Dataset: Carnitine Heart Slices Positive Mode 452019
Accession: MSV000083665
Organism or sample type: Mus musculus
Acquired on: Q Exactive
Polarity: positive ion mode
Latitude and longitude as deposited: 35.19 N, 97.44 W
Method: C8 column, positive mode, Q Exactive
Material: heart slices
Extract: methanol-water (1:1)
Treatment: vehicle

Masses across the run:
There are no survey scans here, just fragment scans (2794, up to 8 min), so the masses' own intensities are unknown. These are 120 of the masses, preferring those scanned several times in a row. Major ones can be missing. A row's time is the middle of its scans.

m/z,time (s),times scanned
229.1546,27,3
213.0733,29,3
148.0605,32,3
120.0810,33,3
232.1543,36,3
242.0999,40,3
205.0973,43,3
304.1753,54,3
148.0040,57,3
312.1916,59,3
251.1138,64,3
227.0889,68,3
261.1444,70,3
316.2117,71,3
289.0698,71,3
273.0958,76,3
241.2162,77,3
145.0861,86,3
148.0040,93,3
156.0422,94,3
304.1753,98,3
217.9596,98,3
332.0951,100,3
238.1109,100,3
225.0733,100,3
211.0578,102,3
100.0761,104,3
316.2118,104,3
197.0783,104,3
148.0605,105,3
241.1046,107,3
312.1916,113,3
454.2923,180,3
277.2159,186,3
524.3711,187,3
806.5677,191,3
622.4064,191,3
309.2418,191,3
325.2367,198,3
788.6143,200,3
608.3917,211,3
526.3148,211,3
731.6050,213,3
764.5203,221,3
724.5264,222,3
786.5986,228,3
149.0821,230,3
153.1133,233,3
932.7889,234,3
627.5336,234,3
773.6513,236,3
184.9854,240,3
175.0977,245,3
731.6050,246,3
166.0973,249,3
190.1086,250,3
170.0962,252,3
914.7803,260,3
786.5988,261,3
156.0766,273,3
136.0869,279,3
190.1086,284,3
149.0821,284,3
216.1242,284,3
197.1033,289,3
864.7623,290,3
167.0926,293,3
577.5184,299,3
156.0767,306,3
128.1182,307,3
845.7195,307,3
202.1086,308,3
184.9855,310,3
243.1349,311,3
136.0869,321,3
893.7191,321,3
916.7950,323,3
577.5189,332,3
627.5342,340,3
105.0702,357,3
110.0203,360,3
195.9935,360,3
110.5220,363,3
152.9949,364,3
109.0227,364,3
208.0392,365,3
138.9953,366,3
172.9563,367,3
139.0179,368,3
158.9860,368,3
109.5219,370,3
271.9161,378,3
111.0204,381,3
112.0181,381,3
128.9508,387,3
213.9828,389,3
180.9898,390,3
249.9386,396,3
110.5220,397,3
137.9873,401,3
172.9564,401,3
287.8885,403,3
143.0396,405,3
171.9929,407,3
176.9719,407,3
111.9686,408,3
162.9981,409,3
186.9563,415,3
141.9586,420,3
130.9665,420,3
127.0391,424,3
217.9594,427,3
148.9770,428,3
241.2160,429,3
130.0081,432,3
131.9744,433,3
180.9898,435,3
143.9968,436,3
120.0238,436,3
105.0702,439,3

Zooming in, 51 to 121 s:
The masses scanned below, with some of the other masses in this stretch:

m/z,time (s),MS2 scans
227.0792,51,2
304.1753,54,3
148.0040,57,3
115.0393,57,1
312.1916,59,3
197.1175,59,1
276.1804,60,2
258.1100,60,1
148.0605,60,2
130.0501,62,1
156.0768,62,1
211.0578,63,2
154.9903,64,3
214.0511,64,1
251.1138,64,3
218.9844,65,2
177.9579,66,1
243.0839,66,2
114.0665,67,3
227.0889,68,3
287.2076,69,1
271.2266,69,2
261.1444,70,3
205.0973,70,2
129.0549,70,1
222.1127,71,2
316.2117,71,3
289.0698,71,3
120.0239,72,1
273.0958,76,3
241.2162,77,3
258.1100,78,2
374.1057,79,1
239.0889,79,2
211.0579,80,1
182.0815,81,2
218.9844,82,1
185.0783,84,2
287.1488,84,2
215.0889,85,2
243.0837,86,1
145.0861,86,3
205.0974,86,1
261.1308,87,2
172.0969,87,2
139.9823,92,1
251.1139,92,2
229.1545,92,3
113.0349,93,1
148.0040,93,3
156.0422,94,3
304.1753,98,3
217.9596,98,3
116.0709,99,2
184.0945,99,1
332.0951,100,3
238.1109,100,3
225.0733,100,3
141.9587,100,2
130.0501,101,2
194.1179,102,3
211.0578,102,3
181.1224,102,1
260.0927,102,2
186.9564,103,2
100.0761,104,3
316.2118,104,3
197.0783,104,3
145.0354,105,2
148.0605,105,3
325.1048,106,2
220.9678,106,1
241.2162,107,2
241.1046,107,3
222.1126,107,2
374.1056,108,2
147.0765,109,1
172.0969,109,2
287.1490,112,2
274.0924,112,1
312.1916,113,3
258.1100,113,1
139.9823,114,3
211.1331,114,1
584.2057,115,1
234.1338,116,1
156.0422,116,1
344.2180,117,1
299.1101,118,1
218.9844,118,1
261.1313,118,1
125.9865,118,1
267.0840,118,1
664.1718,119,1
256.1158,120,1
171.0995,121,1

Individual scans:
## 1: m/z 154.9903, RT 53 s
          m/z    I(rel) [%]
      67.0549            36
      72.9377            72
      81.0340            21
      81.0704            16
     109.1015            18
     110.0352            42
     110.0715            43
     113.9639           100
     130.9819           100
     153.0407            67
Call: Likely iron adduct ion: FeC4H7N2O+. A better scan would help confirm this.

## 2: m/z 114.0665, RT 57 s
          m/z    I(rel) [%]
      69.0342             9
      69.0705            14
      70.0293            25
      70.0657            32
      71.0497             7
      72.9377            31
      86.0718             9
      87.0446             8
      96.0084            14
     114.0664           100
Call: Ion formula probably C4H8N3O+. A better scan would help confirm this.

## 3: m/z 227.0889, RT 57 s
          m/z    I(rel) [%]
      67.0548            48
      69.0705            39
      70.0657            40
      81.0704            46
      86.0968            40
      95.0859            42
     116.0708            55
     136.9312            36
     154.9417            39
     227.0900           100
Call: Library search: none. No confident formula. Small ions: 116.0708 C5H10NO2+, 95.0859 C7H11+, 81.0704 C6H9+, 70.0657 C4H8N+, 69.0705 C5H9+, 67.0548 C5H7+. Possible markers: 70.0657 (proline immonium).

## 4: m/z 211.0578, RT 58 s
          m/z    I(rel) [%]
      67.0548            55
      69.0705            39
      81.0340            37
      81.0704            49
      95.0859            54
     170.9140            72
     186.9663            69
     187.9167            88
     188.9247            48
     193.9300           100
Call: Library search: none. No confident formula. Small ions: 81.0704 C6H9+, 81.0340 C5H5O+, 69.0705 C5H9+, 67.0548 C5H7+.

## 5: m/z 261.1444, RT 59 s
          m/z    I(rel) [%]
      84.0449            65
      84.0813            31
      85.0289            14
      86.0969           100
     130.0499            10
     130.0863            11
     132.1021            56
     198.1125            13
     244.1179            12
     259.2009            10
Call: Tentative: gamma-Glutamylleucine (C11H20N2O5, [M+H]+), CC(C)CC(NC(=O)CCC(N)C(=O)O)C(=O)O, or a close isomer.
Peaks:
84.0449 = C4H6NO+
86.0969 = C5H12N+
130.0499 = C5H8NO3+
132.1021 = C6H14NO2+
198.1125 = C10H16NO3+ (loss of CH5NO2)
244.1179 = C11H18NO5+ (loss of NH3)

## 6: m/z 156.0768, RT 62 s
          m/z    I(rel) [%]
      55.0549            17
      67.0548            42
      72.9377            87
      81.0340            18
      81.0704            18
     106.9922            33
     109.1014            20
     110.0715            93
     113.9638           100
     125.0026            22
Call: Composition C6H10N3O2+; not identified further. Much of the strong signal is not assigned to this ion.

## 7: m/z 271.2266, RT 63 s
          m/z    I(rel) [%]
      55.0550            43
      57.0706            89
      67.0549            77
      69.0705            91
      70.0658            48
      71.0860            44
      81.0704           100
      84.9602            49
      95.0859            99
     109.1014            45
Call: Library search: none. No confident formula. Small ions: 109.1014 C8H13+, 95.0859 C7H11+, 81.0704 C6H9+, 71.0860 C5H11+, 70.0658 C4H8N+, 69.0705 C5H9+, 67.0549 C5H7+, 57.0706 C4H9+, 55.0550 C4H7+. Possible markers: 70.0658 (proline immonium).

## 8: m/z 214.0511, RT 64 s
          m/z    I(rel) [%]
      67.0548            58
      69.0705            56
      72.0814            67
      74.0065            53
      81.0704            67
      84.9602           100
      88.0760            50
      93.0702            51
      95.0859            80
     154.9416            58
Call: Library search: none. No confident formula.

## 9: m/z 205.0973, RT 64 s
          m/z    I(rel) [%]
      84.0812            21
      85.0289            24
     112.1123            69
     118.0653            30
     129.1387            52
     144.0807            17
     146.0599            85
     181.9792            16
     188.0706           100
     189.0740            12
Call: [M+H]+ of C11H12N2O2, probably Tryptophan, NC(Cc1c[nH]c2ccccc12)C(=O)O. Class: Indoles and derivatives.
Peaks:
84.0812 = C5H10N+
85.0289 = C4H5O2+
118.0653 = C8H8N+ (piece *c1c[nH]c2ccccc12)
144.0807 = C10H10N+ (loss of CH3NO2)
146.0599 = C9H8NO+ (loss of C2H5NO)
188.0706 = C11H10NO2+ (loss of NH3)
Structure candidates for C11H12N2O2 [M+H]+, most likely first:
0.79 Tryptophan, NC(Cc1c[nH]c2ccccc12)C(=O)O
0.21 something else

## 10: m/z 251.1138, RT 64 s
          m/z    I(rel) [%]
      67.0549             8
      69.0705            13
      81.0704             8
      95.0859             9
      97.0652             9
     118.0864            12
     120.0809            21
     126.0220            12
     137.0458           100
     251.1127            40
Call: Ion formula probably C11H15N4O3+. A better scan would help confirm this.
Peaks:
67.0549 = C5H7+
69.0705 = C5H9+
81.0704 = C6H9+
95.0859 = C7H11+
97.0652 = C6H9O+
118.0864 = C5H12NO2+
120.0809 = C8H10N+
137.0458 = C5H5N4O+
251.1127 = C11H15N4O3+ precursor

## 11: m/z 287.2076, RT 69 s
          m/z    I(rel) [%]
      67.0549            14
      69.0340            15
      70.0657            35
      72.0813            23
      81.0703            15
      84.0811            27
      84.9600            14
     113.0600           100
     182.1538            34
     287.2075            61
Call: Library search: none. Ranked ion formulas (unconfirmed): C13H27N4O3+ 0.59. The first would be C13H26N4O3 as [M+H]+. Assuming C13H27N4O3+: assigned product ions: 182.1538 C11H20NO+, 113.0600 C6H9O2+, 84.0811 C5H10N+, 81.0703 C6H9+, 72.0813 C4H10N+, 70.0657 C4H8N+, 69.0340 C4H5O+, 67.0549 C5H7+.

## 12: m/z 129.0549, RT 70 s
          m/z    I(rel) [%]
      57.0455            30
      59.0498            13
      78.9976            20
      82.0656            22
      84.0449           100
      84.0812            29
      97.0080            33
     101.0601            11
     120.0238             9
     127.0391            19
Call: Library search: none. No confident formula. Mass differences fit CO to 101.0601. Small ions: 101.0601 C5H9O2+, 84.0449 C4H6NO+, 59.0498 C3H7O+, 57.0455 C2H5N2+. Possible markers: 84.0449 (glutamate or glutamine fragment).

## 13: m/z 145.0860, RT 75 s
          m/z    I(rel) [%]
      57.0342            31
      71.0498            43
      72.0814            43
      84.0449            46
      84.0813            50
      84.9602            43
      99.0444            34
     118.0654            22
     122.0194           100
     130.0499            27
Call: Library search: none. No confident formula. Mass differences fit C2H6O to 99.0444. Small ions: 99.0444 C5H7O2+, 84.0813 C5H10N+, 84.0449 C4H6NO+, 72.0814 C4H10N+, 71.0498 C4H7O+, 57.0342 C3H5O+. Possible markers: 84.0813 (lysine or pipecolate immonium), 84.0449 (glutamate or glutamine fragment).

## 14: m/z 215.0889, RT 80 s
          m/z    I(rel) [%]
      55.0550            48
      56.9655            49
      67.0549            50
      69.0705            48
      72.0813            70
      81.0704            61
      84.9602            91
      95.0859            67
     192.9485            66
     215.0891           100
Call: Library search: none. No confident formula. Small ions: 69.0705 C5H9+, 55.0550 C4H7+.

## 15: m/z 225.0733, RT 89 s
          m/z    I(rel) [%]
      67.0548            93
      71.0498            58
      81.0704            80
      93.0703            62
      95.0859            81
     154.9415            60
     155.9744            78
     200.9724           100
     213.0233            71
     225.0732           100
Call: Ion formula probably C9H14NaO5+. This ion alone may not settle the call.
Peaks:
67.0548 = C5H7+
71.0498 = C4H7O+
81.0704 = C6H9+
93.0703 = C7H9+
95.0859 = C7H11+
225.0732 = C9H14NaO5+ precursor

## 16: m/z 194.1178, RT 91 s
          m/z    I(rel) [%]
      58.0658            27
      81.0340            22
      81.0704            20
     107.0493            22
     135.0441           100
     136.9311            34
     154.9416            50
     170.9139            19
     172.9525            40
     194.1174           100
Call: C11H16NO2+; most likely C11H15NO2 as [M+H]+. No structure assigned.
Peaks:
58.0658 = C3H8N+
81.0340 = C5H5O+
81.0704 = C6H9+
107.0493 = C7H7O+ (loss of C4H9NO)
135.0441 = C8H7O2+ (loss of C3H9N)
194.1174 = C11H16NO2+ precursor

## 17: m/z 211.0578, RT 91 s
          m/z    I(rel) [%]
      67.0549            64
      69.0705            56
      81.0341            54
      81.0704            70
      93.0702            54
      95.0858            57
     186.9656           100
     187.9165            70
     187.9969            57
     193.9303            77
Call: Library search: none. No confident formula. Small ions: 81.0704 C6H9+, 81.0341 C5H5O+, 69.0705 C5H9+, 67.0549 C5H7+.

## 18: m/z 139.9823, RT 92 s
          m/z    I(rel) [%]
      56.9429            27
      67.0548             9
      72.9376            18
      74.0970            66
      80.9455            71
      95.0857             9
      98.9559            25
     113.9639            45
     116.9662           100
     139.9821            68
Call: Reads as inorganic or metal-containing ion.

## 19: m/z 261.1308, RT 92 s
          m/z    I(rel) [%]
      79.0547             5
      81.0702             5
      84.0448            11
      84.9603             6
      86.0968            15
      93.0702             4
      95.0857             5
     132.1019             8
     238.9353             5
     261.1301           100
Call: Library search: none. No confident formula. Small ions: 95.0857 C7H11+, 93.0702 C7H9+, 86.0968 C5H12N+, 84.0448 C4H6NO+, 81.0702 C6H9+, 79.0547 C6H7+. Possible markers: 86.0968 (leucine or isoleucine immonium), 84.0448 (glutamate or glutamine fragment).

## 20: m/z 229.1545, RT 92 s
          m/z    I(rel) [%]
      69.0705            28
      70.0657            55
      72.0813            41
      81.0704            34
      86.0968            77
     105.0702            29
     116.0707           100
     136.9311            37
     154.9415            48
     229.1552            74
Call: Ion formula probably C11H21N2O3+.
Peaks:
69.0705 = C5H9+
70.0657 = C4H8N+
72.0813 = C4H10N+
81.0704 = C6H9+
86.0968 = C5H12N+
105.0702 = C8H9+
116.0707 = C5H10NO2+
229.1552 = C11H21N2O3+ precursor

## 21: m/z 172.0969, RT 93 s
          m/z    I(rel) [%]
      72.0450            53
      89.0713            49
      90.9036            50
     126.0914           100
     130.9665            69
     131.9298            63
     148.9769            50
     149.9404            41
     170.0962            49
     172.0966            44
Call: Ion formula probably C8H14NO3+. Much of the strong signal is not assigned to this ion.

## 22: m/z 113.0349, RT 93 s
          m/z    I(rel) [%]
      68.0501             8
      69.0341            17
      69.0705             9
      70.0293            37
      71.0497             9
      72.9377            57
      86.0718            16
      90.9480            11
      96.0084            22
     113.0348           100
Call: Composition C4H5N2O2+; not identified further.

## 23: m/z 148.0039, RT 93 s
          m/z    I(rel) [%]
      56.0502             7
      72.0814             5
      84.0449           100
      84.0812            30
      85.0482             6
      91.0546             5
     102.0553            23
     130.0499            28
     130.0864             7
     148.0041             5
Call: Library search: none. No confident formula.

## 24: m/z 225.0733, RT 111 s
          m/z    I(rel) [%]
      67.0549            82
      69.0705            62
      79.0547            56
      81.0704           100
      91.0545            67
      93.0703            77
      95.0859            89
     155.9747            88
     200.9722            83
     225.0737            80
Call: Ion formula probably C9H14NaO5+. This ion alone may not settle the call.
Peaks:
67.0549 = C5H7+
69.0705 = C5H9+
79.0547 = C6H7+
81.0704 = C6H9+
91.0545 = C7H7+
93.0703 = C7H9+
95.0859 = C7H11+
225.0737 = C9H14NaO5+ precursor

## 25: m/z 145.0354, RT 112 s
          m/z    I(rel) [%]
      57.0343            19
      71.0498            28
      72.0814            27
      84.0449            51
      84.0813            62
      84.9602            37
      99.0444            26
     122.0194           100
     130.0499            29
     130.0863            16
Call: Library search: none. No confident formula. Small ions: 99.0444 C5H7O2+.

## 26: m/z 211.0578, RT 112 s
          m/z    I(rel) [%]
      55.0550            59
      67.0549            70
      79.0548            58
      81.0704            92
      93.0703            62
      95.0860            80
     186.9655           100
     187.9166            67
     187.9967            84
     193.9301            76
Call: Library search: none. No confident formula. Small ions: 81.0704 C6H9+, 79.0548 C6H7+, 67.0549 C5H7+, 55.0550 C4H7+.

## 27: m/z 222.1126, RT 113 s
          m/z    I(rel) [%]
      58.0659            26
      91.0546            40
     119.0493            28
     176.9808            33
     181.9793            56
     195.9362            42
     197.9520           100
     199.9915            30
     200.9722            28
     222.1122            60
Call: Composition C12H16NO3+; not identified further. A better scan would help confirm this. Much of the strong signal is not assigned to this ion.

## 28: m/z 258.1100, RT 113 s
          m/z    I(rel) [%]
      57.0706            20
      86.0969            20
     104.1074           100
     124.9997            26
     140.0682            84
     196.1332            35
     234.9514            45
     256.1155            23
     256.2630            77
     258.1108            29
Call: Composition C8H21NO6P+; not identified further.

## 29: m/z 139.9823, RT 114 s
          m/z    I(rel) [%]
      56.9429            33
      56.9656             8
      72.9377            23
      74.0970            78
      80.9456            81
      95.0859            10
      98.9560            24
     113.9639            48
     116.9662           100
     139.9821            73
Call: Reads as inorganic or metal-containing ion.

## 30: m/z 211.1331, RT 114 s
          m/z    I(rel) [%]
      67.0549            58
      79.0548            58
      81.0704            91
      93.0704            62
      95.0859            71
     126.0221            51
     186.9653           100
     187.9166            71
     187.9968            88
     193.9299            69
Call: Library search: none. No confident formula. Small ions: 95.0859 C7H11+, 93.0704 C7H9+, 81.0704 C6H9+, 79.0548 C6H7+, 67.0549 C5H7+.

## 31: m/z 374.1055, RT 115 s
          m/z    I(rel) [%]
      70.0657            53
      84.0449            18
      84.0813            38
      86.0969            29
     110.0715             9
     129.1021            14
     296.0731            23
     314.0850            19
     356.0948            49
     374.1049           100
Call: Tentatively CC(=O)NC1C(O)CC(O)(C(=O)O)OC1C(O)C(CO)OC(C)=O or a related isomer (C13H21NO10, [M+Na]+). A better scan would help confirm this.
Peaks:
70.0657 = C4H8N+
84.0449 = C4H6NO+
84.0813 = C5H10N+
86.0969 = C5H12N+
314.0850 = C11H17NNaO8+ (loss of C2H4O2)
356.0948 = C13H19NNaO9+ (loss of H2O)
374.1049 = C13H21NNaO10+ precursor

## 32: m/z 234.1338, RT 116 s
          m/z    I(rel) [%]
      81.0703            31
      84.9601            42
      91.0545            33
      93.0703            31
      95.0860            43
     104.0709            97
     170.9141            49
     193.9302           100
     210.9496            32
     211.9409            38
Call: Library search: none. No confident formula. Small ions: 104.0709 C4H10NO2+, 95.0860 C7H11+, 81.0703 C6H9+.

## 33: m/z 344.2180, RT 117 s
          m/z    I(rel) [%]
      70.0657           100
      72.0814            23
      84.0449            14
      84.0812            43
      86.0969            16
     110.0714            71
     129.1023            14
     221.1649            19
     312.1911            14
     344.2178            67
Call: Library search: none. Ranked ion formulas (unconfirmed): C16H30N3O5+ 0.82. The first would be C16H29N3O5 as [M+H]+. Assuming C16H30N3O5+: assigned product ions: 221.1649 C13H21N2O+, 129.1023 C6H13N2O+, 110.0714 C5H8N3+, 86.0969 C5H12N+, 84.0812 C5H10N+, 84.0449 C4H6NO+, 72.0814 C4H10N+, 70.0657 C4H8N+.

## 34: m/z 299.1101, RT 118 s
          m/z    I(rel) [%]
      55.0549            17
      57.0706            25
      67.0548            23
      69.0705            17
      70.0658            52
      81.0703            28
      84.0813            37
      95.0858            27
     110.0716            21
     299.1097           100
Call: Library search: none. Ranked ion formulas (unconfirmed): C10H15N6O5+ 0.51. The first would be C10H14N6O5 as [M+H]+. Assuming C10H15N6O5+: assigned product ions: 110.0716 C5H8N3+, 84.0813 C5H10N+, 81.0703 C6H9+, 70.0658 C4H8N+, 69.0705 C5H9+, 67.0548 C5H7+, 57.0706 C4H9+, 55.0549 C4H7+.

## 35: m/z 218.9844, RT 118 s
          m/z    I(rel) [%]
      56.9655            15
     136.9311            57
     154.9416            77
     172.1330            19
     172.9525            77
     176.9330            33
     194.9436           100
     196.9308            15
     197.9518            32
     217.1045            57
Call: Reads as inorganic or metal-containing ion.

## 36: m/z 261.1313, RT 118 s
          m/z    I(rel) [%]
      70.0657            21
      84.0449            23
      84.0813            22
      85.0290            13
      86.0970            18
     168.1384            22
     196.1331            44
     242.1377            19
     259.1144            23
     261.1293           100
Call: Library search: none. No confident formula. Small ions: 86.0970 C5H12N+, 84.0813 C5H10N+, 84.0449 C4H6NO+, 70.0657 C4H8N+. Possible markers: 86.0970 (leucine or isoleucine immonium), 84.0813 (lysine or pipecolate immonium), 84.0449 (glutamate or glutamine fragment).

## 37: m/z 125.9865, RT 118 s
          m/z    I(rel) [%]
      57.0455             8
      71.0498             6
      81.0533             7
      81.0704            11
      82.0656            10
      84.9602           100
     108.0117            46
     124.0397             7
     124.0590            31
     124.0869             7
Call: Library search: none. No confident formula.

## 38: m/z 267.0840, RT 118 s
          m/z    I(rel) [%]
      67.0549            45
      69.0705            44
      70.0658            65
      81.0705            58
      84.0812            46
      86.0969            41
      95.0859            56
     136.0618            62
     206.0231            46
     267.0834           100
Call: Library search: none. No confident formula. Small ions: 95.0859 C7H11+, 86.0969 C5H12N+, 84.0812 C5H10N+, 81.0705 C6H9+, 70.0658 C4H8N+, 69.0705 C5H9+, 67.0549 C5H7+. Possible markers: 86.0969 (leucine or isoleucine immonium), 84.0812 (lysine or pipecolate immonium), 70.0658 (proline immonium).

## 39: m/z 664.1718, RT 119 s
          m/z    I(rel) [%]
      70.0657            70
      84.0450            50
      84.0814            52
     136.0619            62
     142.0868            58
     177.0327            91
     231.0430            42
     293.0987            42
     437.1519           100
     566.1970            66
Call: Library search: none. No confident formula. Mass differences fit H3PO4 to 566.1970. Small ions: 142.0868 C7H12NO2+, 84.0814 C5H10N+, 84.0450 C4H6NO+, 70.0657 C4H8N+. Possible markers: 84.0814 (lysine or pipecolate immonium), 84.0450 (glutamate or glutamine fragment), 70.0657 (proline immonium).

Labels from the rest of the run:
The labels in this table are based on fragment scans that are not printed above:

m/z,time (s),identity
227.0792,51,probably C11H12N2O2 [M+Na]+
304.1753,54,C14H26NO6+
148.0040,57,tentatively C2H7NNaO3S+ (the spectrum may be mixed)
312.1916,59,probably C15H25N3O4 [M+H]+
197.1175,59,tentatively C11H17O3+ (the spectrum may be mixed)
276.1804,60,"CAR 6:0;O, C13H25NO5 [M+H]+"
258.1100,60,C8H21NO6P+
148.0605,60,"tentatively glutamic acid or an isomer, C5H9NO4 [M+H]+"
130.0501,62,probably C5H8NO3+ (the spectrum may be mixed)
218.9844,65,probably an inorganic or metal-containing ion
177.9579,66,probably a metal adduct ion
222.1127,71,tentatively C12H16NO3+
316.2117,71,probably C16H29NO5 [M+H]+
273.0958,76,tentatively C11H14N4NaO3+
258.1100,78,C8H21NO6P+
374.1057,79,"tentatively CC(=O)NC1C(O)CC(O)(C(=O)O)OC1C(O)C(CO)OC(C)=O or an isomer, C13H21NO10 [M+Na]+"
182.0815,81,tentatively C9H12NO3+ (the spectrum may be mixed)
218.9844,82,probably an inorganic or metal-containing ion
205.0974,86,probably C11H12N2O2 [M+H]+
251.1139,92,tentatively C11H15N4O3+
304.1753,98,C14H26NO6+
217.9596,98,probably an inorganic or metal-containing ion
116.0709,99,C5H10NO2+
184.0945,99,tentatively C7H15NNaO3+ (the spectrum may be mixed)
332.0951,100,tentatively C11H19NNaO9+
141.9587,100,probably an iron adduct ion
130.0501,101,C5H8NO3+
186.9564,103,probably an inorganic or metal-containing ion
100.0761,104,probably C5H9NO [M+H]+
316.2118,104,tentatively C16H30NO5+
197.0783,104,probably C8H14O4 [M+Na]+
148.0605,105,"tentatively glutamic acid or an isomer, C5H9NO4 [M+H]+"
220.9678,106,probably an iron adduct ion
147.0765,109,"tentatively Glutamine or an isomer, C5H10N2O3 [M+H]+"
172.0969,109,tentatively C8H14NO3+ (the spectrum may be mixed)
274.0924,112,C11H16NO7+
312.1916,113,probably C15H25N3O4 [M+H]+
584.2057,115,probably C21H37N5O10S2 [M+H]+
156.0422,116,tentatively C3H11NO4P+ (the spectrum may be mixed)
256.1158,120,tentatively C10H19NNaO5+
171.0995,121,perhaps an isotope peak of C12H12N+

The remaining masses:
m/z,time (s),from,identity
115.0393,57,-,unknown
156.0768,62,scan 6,probably C6H10N3O2+ (the spectrum may be mixed)
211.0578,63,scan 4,unknown
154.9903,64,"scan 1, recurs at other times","probably an iron adduct ion (perhaps background, or a peak's tail)"
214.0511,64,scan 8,unknown
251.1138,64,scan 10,tentatively C11H15N4O3+
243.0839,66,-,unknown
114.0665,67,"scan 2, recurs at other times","tentatively C4H8N3O+ (perhaps background, or a peak's tail)"
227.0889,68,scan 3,unknown
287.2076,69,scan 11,unknown
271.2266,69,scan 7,unknown
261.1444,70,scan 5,"tentatively gamma-Glutamylleucine or an isomer, C11H20N2O5 [M+H]+"
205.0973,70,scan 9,"likely Tryptophan, C11H12N2O2 [M+H]+"
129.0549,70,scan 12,unknown
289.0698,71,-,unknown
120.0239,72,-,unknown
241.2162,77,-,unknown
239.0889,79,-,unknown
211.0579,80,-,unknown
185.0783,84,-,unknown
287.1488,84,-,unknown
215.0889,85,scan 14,unknown
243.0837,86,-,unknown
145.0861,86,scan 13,unknown
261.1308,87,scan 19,unknown
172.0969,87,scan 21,tentatively C8H14NO3+ (the spectrum may be mixed)
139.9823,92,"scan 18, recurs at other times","probably an inorganic or metal-containing ion (perhaps background, or a peak's tail)"
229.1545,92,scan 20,tentatively C11H21N2O3+
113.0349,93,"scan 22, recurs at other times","probably C4H5N2O2+ (perhaps background, or a peak's tail)"
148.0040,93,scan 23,unknown
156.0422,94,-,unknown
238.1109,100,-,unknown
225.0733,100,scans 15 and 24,tentatively C9H14NaO5+
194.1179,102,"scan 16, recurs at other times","probably C11H15NO2 [M+H]+ (perhaps background, or a peak's tail)"
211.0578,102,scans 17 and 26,unknown
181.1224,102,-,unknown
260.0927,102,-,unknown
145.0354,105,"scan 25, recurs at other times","unknown (perhaps background, or a peak's tail)"
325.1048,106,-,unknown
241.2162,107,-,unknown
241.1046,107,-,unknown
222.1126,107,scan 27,probably C12H16NO3+ (the spectrum may be mixed)
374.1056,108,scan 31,"tentatively CC(=O)NC1C(O)CC(O)(C(=O)O)OC1C(O)C(CO)OC(C)=O or an isomer, C13H21NO10 [M+Na]+"
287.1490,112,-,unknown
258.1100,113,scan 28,probably C8H21NO6P+
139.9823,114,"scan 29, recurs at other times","probably an inorganic or metal-containing ion (perhaps background, or a peak's tail)"
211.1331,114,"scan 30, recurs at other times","unknown (perhaps background, or a peak's tail)"
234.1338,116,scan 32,unknown
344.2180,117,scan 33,unknown
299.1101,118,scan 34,unknown
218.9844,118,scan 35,probably an inorganic or metal-containing ion
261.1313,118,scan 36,unknown
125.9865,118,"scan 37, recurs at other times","unknown (perhaps background, or a peak's tail)"
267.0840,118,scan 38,unknown
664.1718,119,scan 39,unknown